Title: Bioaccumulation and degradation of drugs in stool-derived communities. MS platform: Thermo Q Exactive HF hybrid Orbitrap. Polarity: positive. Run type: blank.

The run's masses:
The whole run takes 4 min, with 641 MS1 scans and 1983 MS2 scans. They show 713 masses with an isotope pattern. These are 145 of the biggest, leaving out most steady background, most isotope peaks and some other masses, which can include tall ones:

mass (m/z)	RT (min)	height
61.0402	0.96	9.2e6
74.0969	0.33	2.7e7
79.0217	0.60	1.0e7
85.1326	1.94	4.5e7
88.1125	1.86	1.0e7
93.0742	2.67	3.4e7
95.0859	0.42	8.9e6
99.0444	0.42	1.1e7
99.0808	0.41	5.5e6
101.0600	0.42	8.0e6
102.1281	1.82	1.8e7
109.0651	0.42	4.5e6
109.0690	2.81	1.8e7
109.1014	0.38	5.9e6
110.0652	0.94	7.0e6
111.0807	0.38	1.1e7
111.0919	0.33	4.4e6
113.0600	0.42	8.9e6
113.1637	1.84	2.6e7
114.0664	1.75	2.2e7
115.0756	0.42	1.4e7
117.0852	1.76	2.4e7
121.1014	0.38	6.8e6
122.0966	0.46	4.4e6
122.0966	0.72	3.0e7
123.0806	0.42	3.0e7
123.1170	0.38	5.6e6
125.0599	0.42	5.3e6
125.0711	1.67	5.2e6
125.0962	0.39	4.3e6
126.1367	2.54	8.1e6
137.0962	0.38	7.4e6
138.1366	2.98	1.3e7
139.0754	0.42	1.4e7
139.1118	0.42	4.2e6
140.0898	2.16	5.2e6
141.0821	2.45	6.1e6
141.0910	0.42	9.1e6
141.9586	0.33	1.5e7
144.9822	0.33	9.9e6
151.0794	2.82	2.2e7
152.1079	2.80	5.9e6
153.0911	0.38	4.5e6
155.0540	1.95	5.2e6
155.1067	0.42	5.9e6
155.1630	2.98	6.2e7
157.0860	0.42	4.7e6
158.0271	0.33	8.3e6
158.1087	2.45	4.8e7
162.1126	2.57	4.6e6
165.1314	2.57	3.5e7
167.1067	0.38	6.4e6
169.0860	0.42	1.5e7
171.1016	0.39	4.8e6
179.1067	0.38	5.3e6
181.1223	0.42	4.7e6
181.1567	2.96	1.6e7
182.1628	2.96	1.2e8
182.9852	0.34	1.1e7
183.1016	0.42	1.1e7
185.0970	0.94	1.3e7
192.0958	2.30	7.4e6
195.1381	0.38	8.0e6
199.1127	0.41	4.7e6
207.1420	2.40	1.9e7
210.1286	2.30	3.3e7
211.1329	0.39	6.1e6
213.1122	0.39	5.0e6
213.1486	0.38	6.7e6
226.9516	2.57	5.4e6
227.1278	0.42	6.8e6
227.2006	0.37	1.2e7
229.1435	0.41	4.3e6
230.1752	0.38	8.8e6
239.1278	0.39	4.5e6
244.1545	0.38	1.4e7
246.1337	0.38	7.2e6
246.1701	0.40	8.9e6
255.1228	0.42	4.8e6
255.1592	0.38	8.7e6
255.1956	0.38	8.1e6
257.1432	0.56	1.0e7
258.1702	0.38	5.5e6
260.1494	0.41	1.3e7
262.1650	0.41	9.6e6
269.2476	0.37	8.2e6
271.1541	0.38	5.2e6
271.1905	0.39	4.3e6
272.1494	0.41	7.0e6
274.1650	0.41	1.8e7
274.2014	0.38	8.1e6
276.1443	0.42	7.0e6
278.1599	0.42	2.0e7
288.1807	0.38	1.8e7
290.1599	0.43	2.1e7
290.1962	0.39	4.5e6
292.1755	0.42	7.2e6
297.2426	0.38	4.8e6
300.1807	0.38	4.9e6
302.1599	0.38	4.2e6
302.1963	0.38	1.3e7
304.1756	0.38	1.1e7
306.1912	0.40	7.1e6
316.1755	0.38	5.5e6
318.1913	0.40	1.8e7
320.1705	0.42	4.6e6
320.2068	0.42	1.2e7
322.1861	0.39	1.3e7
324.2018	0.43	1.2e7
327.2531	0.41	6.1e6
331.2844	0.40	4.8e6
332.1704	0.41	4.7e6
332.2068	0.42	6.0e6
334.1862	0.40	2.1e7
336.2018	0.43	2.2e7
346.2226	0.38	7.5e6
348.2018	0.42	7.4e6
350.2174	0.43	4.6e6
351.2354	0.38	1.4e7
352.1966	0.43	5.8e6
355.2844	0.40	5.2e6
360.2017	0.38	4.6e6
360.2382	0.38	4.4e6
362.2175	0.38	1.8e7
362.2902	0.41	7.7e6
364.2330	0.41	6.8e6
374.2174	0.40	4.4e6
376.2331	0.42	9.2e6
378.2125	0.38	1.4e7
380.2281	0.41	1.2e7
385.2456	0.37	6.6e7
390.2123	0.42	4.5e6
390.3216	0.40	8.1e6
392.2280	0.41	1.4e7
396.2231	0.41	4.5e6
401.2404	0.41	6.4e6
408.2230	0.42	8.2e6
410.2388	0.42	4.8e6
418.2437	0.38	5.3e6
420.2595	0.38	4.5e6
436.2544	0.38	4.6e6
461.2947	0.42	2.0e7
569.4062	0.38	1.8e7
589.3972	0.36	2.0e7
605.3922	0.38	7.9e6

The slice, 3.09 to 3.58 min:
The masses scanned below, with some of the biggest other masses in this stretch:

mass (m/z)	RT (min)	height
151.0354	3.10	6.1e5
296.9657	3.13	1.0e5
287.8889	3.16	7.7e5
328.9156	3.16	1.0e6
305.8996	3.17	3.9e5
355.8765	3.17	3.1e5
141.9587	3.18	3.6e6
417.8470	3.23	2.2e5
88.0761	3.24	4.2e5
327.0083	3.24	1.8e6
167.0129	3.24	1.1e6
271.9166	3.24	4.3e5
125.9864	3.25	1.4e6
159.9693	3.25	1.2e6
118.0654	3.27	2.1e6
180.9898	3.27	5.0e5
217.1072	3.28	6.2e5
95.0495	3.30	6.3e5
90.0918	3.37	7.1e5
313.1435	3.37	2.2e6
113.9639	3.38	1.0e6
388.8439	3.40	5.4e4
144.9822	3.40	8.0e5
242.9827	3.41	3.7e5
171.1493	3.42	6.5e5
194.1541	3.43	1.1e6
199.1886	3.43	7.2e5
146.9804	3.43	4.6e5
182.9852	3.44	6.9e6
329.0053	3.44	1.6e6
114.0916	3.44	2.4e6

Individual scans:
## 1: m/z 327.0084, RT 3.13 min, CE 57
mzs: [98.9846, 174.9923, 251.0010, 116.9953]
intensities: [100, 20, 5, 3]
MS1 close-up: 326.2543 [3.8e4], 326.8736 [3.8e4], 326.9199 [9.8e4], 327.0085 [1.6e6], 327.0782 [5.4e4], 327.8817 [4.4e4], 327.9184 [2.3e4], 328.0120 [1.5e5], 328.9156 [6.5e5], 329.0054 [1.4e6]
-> Best ion formula, uncertain: C9H19Cl3O4P+.

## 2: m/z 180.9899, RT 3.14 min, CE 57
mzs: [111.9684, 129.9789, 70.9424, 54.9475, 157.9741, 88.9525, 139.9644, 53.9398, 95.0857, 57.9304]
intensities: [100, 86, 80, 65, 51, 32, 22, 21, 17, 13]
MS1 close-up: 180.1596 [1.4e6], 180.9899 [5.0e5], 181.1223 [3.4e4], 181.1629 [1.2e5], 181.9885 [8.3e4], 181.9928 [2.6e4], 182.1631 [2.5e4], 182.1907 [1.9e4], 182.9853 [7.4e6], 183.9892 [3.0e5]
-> Reads as inorganic or metal-containing ion. Confidence 0.80.

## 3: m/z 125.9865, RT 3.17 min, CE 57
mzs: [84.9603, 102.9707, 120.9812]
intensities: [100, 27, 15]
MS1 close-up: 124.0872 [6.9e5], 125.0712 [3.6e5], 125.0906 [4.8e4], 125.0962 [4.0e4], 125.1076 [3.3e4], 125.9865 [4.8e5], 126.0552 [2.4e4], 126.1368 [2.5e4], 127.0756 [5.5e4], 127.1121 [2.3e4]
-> Reads as calcium adduct ion (CaC3H4NO2+). Confidence 0.65.

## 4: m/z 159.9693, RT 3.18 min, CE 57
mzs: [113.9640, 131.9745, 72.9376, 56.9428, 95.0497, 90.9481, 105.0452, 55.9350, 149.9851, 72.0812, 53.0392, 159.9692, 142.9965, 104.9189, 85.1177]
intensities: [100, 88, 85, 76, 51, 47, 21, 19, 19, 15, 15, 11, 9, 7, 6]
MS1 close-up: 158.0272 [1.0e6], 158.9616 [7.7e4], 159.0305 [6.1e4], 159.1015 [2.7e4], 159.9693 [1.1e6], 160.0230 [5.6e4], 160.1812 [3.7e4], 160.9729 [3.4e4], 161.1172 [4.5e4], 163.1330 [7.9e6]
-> Reads as iron adduct ion (FeC3H6NO3+). Confidence 0.97.

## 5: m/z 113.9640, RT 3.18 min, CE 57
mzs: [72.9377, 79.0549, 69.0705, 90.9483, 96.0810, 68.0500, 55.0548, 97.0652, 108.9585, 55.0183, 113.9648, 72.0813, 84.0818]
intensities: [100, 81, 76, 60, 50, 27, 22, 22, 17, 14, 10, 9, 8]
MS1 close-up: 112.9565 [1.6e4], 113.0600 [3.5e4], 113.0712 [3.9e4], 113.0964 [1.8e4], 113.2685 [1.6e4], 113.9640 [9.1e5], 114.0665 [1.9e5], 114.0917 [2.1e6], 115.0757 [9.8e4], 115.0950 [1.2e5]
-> Reads as iron adduct ion (FeC2H4NO+). Confidence 0.97. The spectrum may be mixed.

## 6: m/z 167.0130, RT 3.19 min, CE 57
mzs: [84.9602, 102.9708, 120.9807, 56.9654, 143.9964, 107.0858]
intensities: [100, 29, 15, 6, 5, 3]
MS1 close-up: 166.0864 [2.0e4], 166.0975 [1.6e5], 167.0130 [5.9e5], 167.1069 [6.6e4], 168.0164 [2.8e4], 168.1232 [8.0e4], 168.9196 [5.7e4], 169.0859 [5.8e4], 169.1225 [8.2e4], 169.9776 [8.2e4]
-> Reads as inorganic or metal-containing ion. Confidence 0.80.

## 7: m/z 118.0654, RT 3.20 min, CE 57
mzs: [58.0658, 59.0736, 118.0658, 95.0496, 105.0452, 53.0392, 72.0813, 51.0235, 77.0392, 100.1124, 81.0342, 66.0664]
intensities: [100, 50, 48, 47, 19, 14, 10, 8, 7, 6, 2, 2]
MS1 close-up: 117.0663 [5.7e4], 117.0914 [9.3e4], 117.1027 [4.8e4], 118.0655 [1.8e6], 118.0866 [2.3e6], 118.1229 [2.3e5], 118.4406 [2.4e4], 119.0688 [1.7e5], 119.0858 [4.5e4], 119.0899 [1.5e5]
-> Composition C8H8N+; not identified further. The spectrum may be mixed.

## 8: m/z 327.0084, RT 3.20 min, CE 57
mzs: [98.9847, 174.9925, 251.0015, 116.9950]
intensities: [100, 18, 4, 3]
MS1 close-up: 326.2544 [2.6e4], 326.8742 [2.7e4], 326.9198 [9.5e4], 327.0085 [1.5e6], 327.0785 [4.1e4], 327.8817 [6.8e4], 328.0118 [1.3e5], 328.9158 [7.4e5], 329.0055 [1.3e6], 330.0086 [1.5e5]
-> Best ion formula, uncertain: C9H19Cl3O4P+.

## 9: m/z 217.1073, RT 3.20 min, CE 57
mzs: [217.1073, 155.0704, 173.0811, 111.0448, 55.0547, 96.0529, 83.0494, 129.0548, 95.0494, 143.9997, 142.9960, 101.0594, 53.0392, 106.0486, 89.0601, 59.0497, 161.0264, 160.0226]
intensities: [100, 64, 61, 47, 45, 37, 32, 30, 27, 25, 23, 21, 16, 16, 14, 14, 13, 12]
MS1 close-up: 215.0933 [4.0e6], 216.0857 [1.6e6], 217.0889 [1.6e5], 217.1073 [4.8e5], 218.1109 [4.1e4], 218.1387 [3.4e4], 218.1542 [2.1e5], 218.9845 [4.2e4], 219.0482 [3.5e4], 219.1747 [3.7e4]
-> Best ion formula, uncertain: C10H17O5+. Confidence 0.79.
Peak formulas, by exact mass:
  53.0392 C4H5+ loss of C6H12O5
  55.0547 C4H7+ loss of C6H10O5
  59.0497 C3H7O+ loss of C7H10O4
  83.0494 C5H7O+ loss of C5H10O4
  89.0601 C4H9O2+ loss of C6H8O3
  95.0494 C6H7O+ loss of C4H10O4
  101.0594 C5H9O2+ loss of C5H8O3
  111.0448 C6H7O2+ loss of C4H10O3
  129.0548 C6H9O3+ loss of C4H8O2
  155.0704 C8H11O3+ loss of C2H6O2
  173.0811 C8H13O4+ loss of C2H4O
  217.1073 C10H17O5+ (precursor)
Ranked candidates:
  Lactone G (AA-DEG), O=C1CCCCC(=O)OCCOCCO1 as [M+H]+ 0.06
  6-ethoxy-5,6-dihydropenillic acid, CCOCC(C)C1(O)OC(=O)C=C1OC as [M+H]+ 0.04
  bis(2-hydroxyethyl) hexanedioate, O=C(CCCCC(=O)OCCO)OCCO as [M+H-H2O]+ 0.04
  something else 0.86

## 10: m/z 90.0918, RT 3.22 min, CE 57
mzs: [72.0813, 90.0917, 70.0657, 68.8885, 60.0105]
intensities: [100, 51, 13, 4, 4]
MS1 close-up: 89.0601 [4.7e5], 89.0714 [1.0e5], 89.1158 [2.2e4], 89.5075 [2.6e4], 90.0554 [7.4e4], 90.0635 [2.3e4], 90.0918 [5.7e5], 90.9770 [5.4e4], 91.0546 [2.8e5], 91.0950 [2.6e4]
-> Best ion formula, uncertain: C4H12NO+. Confidence 0.73.
Peak formulas, by exact mass:
  72.0813 C4H10N+ loss of H2O
  90.0917 C4H12NO+ (precursor)
Ranked candidates for C4H11NO [M+H]+:
  Dimethylethanolamine, CN(C)CCO 0.21
  2-(ethylamino)ethanol, CCNCCO 0.04
  something else 0.75

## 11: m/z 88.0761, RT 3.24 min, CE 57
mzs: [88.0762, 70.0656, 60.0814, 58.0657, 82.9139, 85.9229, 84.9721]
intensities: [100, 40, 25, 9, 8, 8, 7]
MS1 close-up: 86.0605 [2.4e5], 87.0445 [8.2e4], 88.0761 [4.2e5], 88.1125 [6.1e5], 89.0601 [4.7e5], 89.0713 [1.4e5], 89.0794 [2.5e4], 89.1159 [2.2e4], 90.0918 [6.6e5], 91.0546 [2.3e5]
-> Ion C4H10NO+, likely [M+H]+ of C4H9NO; structure open. Confidence 0.74. The spectrum may be mixed.
Peak formulas, by exact mass:
  58.0657 C3H8N+ loss of CH2O
  60.0814 C3H10N+ loss of CO
  70.0656 C4H8N+ loss of H2O
  88.0762 C4H10NO+ (precursor)
Ranked candidates for C4H9NO [M+H]+:
  Morpholine, C1COCCN1 0.48
  1-ethylaziridin-2-ol, CCN1CC1O 0.05
  2-(1-Aziridinyl)ethanol, OCCN1CC1 0.05
  something else 0.42

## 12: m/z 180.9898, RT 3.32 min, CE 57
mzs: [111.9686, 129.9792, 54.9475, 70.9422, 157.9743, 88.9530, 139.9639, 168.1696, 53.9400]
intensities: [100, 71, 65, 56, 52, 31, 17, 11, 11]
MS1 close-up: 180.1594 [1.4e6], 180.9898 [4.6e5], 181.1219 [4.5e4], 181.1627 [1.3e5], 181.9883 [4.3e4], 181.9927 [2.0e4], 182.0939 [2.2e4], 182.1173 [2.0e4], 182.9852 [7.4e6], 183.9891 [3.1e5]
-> Reads as inorganic or metal-containing ion. Confidence 0.80.

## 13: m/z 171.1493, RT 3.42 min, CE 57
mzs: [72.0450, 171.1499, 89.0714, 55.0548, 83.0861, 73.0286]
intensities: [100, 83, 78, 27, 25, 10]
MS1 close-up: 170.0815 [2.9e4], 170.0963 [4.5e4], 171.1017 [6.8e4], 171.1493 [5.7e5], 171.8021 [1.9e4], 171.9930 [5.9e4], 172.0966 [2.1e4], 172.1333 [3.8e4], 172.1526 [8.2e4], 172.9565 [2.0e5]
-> Ion C9H19N2O+, likely [M+H]+ of C9H18N2O; structure open. Confidence 0.90.
Peak formulas, by exact mass:
  55.0548 C4H7+ loss of C5H12N2O
  72.0450 C3H6NO+ loss of C6H13N
  83.0861 C6H11+ loss of C3H8N2O
  89.0714 C3H9N2O+ loss of C6H10
  171.1499 C9H19N2O+ (precursor)
Ranked candidates for C9H18N2O [M+H]+:
  3-Cyclohexyl-1,1-dimethylurea, CN(C)C(=O)NC1CCCCC1 0.28
  something else 0.72

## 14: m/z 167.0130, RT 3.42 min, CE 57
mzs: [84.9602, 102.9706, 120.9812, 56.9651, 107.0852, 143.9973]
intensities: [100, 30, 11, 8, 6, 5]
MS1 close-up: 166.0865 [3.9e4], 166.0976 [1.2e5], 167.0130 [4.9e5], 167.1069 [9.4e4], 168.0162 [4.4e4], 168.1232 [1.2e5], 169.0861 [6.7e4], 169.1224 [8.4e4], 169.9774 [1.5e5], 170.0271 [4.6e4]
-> Reads as inorganic or metal-containing ion. Confidence 0.80.

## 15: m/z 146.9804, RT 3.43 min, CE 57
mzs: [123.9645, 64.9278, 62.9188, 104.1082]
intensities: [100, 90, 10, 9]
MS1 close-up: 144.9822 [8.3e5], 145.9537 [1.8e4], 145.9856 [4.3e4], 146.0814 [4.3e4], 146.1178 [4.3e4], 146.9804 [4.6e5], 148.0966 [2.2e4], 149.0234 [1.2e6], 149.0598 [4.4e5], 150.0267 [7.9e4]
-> Reads as inorganic or metal-containing ion. Confidence 0.65.

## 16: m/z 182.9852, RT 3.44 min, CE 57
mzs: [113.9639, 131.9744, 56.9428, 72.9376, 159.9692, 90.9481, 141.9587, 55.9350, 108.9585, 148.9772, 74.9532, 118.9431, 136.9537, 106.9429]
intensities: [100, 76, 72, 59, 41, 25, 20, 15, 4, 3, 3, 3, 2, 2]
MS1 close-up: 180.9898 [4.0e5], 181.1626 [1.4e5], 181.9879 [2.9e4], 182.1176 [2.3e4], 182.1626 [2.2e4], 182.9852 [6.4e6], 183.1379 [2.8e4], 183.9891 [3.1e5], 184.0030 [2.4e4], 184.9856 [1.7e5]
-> Reads as inorganic or metal-containing ion. Confidence 0.80.

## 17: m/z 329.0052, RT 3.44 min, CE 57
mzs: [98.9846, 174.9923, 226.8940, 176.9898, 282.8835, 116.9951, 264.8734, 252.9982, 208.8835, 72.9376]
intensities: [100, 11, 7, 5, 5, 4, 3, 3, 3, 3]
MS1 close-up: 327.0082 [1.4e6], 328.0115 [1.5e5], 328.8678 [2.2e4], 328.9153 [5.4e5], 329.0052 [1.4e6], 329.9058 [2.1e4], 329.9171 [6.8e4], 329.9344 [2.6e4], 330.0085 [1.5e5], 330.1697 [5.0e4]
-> Composition C9H19Cl3O4P+; not identified further. Confidence 0.94. Class: Organic phosphoric acids and derivatives. What was isolated is the M+2 isotope of that ion.

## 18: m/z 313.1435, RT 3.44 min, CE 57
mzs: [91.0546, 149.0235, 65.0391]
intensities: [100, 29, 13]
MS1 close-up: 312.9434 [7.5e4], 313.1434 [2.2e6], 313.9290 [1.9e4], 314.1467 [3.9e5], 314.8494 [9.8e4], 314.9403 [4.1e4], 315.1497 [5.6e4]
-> Likely Benzyl butyl phthalate, CCCCOC(=O)c1ccccc1C(=O)OCc1ccccc1 or a close isomer (C19H20O4, [M+H]+). Confidence 0.85. Class: Benzene and substituted derivatives.
Peak formulas, by exact mass:
  65.0391 C5H5+
  91.0546 C7H7+
  149.0235 C8H5O3+ loss of C11H16O

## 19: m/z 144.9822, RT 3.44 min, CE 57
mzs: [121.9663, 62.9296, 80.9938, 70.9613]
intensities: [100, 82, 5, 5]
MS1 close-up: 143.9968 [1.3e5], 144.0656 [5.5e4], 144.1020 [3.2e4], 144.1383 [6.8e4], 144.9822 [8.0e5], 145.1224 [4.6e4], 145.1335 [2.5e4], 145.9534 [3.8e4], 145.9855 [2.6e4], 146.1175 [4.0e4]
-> Reads as inorganic or metal-containing ion. Confidence 0.80.

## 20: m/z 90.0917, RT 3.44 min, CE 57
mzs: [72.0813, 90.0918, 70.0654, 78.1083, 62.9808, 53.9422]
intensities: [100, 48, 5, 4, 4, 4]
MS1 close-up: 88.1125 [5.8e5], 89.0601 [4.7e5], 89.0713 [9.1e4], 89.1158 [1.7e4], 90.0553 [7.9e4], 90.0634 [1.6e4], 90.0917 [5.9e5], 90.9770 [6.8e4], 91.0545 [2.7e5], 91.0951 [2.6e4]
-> Tentatively Dimethylethanolamine, CN(C)CCO or a related isomer (C4H11NO, [M+H]+). Confidence 0.52.
Peak formulas, by exact mass:
  72.0813 C4H10N+ loss of H2O
  90.0918 C4H12NO+ (precursor)
Ranked candidates for C4H11NO [M+H]+:
  Dimethylethanolamine, CN(C)CCO 0.45
  something else 0.55

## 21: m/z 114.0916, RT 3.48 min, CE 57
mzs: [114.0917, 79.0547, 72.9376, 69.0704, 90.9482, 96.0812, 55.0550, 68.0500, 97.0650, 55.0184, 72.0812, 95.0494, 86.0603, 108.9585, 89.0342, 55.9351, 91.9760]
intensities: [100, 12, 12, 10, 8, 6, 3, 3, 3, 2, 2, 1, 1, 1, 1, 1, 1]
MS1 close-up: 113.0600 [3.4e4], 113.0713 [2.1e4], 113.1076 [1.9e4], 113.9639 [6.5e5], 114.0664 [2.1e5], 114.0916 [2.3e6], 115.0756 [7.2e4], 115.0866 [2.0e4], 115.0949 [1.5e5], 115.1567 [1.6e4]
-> Tentatively Caprolactam, OC1=NCCCCC1 (C6H11NO, [M+H]+). Confidence 0.70.
Peak formulas, by exact mass:
  55.0184 C3H3O+ loss of C3H9N
  55.0550 C4H7+ loss of C2H5NO
  68.0500 C4H6N+ loss of C2H6O
  69.0704 C5H9+ loss of CH3NO
  72.0812 C4H10N+ loss of C2H2O
  79.0547 C6H7+ loss of H2O + NH3
  86.0603 C4H8NO+ loss of C2H4
  96.0812 C6H10N+ loss of H2O
  97.0650 C6H9O+ loss of NH3
  114.0917 C6H12NO+ (precursor)
Ranked candidates:
  Caprolactam, OC1=NCCCCC1 as [M+H]+ 0.70
  Aminocaproic acid, NCCCCCC(=O)O as [M+H-H2O]+ 0.04
  something else 0.26

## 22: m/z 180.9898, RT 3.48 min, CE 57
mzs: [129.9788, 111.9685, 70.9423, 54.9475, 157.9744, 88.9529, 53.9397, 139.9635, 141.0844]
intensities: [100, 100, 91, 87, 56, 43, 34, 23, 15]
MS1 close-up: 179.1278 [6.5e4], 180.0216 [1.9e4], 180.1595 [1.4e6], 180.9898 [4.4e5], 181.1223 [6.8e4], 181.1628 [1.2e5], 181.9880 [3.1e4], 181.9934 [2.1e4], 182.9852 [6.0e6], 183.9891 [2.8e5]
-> Reads as inorganic or metal-containing ion. Confidence 0.80.

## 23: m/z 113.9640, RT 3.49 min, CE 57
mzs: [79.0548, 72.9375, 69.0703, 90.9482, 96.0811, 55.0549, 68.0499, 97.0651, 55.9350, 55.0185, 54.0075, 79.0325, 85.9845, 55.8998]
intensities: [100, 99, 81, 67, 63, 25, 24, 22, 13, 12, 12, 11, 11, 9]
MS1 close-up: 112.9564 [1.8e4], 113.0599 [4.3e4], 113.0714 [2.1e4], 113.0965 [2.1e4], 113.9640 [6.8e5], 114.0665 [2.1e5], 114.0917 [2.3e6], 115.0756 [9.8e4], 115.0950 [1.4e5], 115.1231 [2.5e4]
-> Reads as iron adduct ion (FeC2H4NO+). Confidence 0.93. The spectrum may be mixed.

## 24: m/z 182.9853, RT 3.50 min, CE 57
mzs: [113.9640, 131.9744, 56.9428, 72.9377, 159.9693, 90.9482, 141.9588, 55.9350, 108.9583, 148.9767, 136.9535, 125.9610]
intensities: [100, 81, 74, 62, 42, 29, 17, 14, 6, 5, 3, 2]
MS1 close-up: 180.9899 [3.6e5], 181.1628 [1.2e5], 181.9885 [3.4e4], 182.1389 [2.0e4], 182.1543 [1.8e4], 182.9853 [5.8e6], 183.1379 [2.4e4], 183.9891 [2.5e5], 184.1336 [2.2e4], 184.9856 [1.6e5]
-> Reads as inorganic or metal-containing ion. Confidence 0.80.

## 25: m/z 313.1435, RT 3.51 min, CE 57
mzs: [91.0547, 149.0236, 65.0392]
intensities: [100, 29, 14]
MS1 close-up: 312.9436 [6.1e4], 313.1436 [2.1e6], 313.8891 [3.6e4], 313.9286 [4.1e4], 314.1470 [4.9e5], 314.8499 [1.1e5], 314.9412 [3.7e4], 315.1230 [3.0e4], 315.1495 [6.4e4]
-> Likely Benzyl butyl phthalate, CCCCOC(=O)c1ccccc1C(=O)OCc1ccccc1 or a close isomer (C19H20O4, [M+H]+). Confidence 0.85. Class: Benzene and substituted derivatives.
Peak formulas, by exact mass:
  65.0392 C5H5+
  91.0547 C7H7+
  149.0236 C8H5O3+ loss of C11H16O

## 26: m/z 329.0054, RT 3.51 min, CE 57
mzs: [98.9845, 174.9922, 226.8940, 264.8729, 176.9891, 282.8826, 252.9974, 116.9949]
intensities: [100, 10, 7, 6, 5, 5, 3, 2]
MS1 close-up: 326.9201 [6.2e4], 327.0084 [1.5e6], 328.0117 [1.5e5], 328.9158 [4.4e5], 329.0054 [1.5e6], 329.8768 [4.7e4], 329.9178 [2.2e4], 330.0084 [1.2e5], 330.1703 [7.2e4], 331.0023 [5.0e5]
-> Best ion formula, uncertain: C9H19Cl3O4P+. What was isolated is the M+2 isotope of that ion. Confidence 0.78.

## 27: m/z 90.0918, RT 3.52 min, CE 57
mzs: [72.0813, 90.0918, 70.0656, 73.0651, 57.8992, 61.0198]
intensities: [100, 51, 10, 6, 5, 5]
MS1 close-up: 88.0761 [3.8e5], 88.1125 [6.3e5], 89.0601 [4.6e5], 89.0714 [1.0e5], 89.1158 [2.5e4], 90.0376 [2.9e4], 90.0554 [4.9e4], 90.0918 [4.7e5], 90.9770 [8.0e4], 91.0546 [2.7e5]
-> Tentatively Dimethylethanolamine, CN(C)CCO or a related isomer (C4H11NO, [M+H]+). Confidence 0.52. Class: Organonitrogen compounds.
Peak formulas, by exact mass:
  72.0813 C4H10N+ loss of H2O
  73.0651 C4H9O+ loss of NH3
  90.0918 C4H12NO+ (precursor)
Ranked candidates for C4H11NO [M+H]+:
  Dimethylethanolamine, CN(C)CCO 0.45
  something else 0.55

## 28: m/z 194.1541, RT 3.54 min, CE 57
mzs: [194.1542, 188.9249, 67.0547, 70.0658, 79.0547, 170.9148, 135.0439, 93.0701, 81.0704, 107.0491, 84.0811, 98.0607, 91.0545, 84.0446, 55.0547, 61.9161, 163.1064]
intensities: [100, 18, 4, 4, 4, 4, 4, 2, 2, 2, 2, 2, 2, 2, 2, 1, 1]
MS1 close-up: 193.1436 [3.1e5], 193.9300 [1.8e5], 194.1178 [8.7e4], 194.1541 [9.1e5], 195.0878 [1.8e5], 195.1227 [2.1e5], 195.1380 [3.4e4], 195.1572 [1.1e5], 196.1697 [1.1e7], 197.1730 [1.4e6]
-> Composition C12H20NO+; not identified further.

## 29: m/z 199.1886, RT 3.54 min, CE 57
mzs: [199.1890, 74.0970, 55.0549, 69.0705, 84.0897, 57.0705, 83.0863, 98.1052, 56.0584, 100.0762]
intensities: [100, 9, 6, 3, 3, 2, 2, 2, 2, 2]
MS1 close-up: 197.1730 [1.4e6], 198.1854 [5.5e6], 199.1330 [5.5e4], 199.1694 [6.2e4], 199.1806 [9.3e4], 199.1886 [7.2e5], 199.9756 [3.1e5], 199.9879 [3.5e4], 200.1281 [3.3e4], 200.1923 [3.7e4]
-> [M+H]+ of C12H23NO, probably Azacyclotridecan-2-one, O=C1CCCCCCCCCCCN1. What was isolated is the M+1 isotope of that ion. Confidence 0.72.

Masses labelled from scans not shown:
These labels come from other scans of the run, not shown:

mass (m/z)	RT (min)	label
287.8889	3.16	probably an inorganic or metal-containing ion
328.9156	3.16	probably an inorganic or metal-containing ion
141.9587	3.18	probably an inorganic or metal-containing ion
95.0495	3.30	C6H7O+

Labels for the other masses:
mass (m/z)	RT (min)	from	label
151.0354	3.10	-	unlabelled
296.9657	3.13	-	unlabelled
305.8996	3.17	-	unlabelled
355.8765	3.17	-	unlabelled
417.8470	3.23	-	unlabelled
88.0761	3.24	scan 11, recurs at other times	probably C4H9NO [M+H]+ (the spectrum may be mixed) (perhaps background, or a peak's tail)
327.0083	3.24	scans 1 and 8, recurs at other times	tentatively C9H19Cl3O4P+ (perhaps background, or a peak's tail)
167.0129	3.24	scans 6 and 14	probably an inorganic or metal-containing ion
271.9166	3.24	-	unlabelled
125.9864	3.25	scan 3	probably a calcium adduct ion
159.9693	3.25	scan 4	probably an iron adduct ion
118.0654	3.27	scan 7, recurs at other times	probably C8H8N+ (the spectrum may be mixed) (perhaps background, or a peak's tail)
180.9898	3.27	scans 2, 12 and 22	probably an inorganic or metal-containing ion
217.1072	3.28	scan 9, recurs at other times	tentatively C10H17O5+ (perhaps background, or a peak's tail)
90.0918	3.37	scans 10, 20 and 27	tentatively Dimethylethanolamine or an isomer, C4H11NO [M+H]+
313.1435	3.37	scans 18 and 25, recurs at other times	likely Benzyl butyl phthalate or an isomer, C19H20O4 [M+H]+, usually a lab contaminant (perhaps background, or a peak's tail)
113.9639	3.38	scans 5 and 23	probably an iron adduct ion
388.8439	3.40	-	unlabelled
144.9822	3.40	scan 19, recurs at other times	probably an inorganic or metal-containing ion (perhaps background, or a peak's tail)
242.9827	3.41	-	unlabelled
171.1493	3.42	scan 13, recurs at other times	probably C9H18N2O [M+H]+ (perhaps background, or a peak's tail)
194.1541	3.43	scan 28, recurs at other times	probably C12H20NO+ (perhaps background, or a peak's tail)
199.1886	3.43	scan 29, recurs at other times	perhaps an isotope peak of C12H24NO+ (perhaps background, or a peak's tail)
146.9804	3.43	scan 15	probably an inorganic or metal-containing ion
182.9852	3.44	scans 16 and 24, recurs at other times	probably an inorganic or metal-containing ion (perhaps background, or a peak's tail)
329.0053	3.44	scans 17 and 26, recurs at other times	perhaps an isotope peak of C9H19Cl3O4P+ (perhaps background, or a peak's tail)
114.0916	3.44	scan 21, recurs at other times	tentatively Caprolactam, C6H11NO [M+H]+, usually a lab contaminant (perhaps background, or a peak's tail)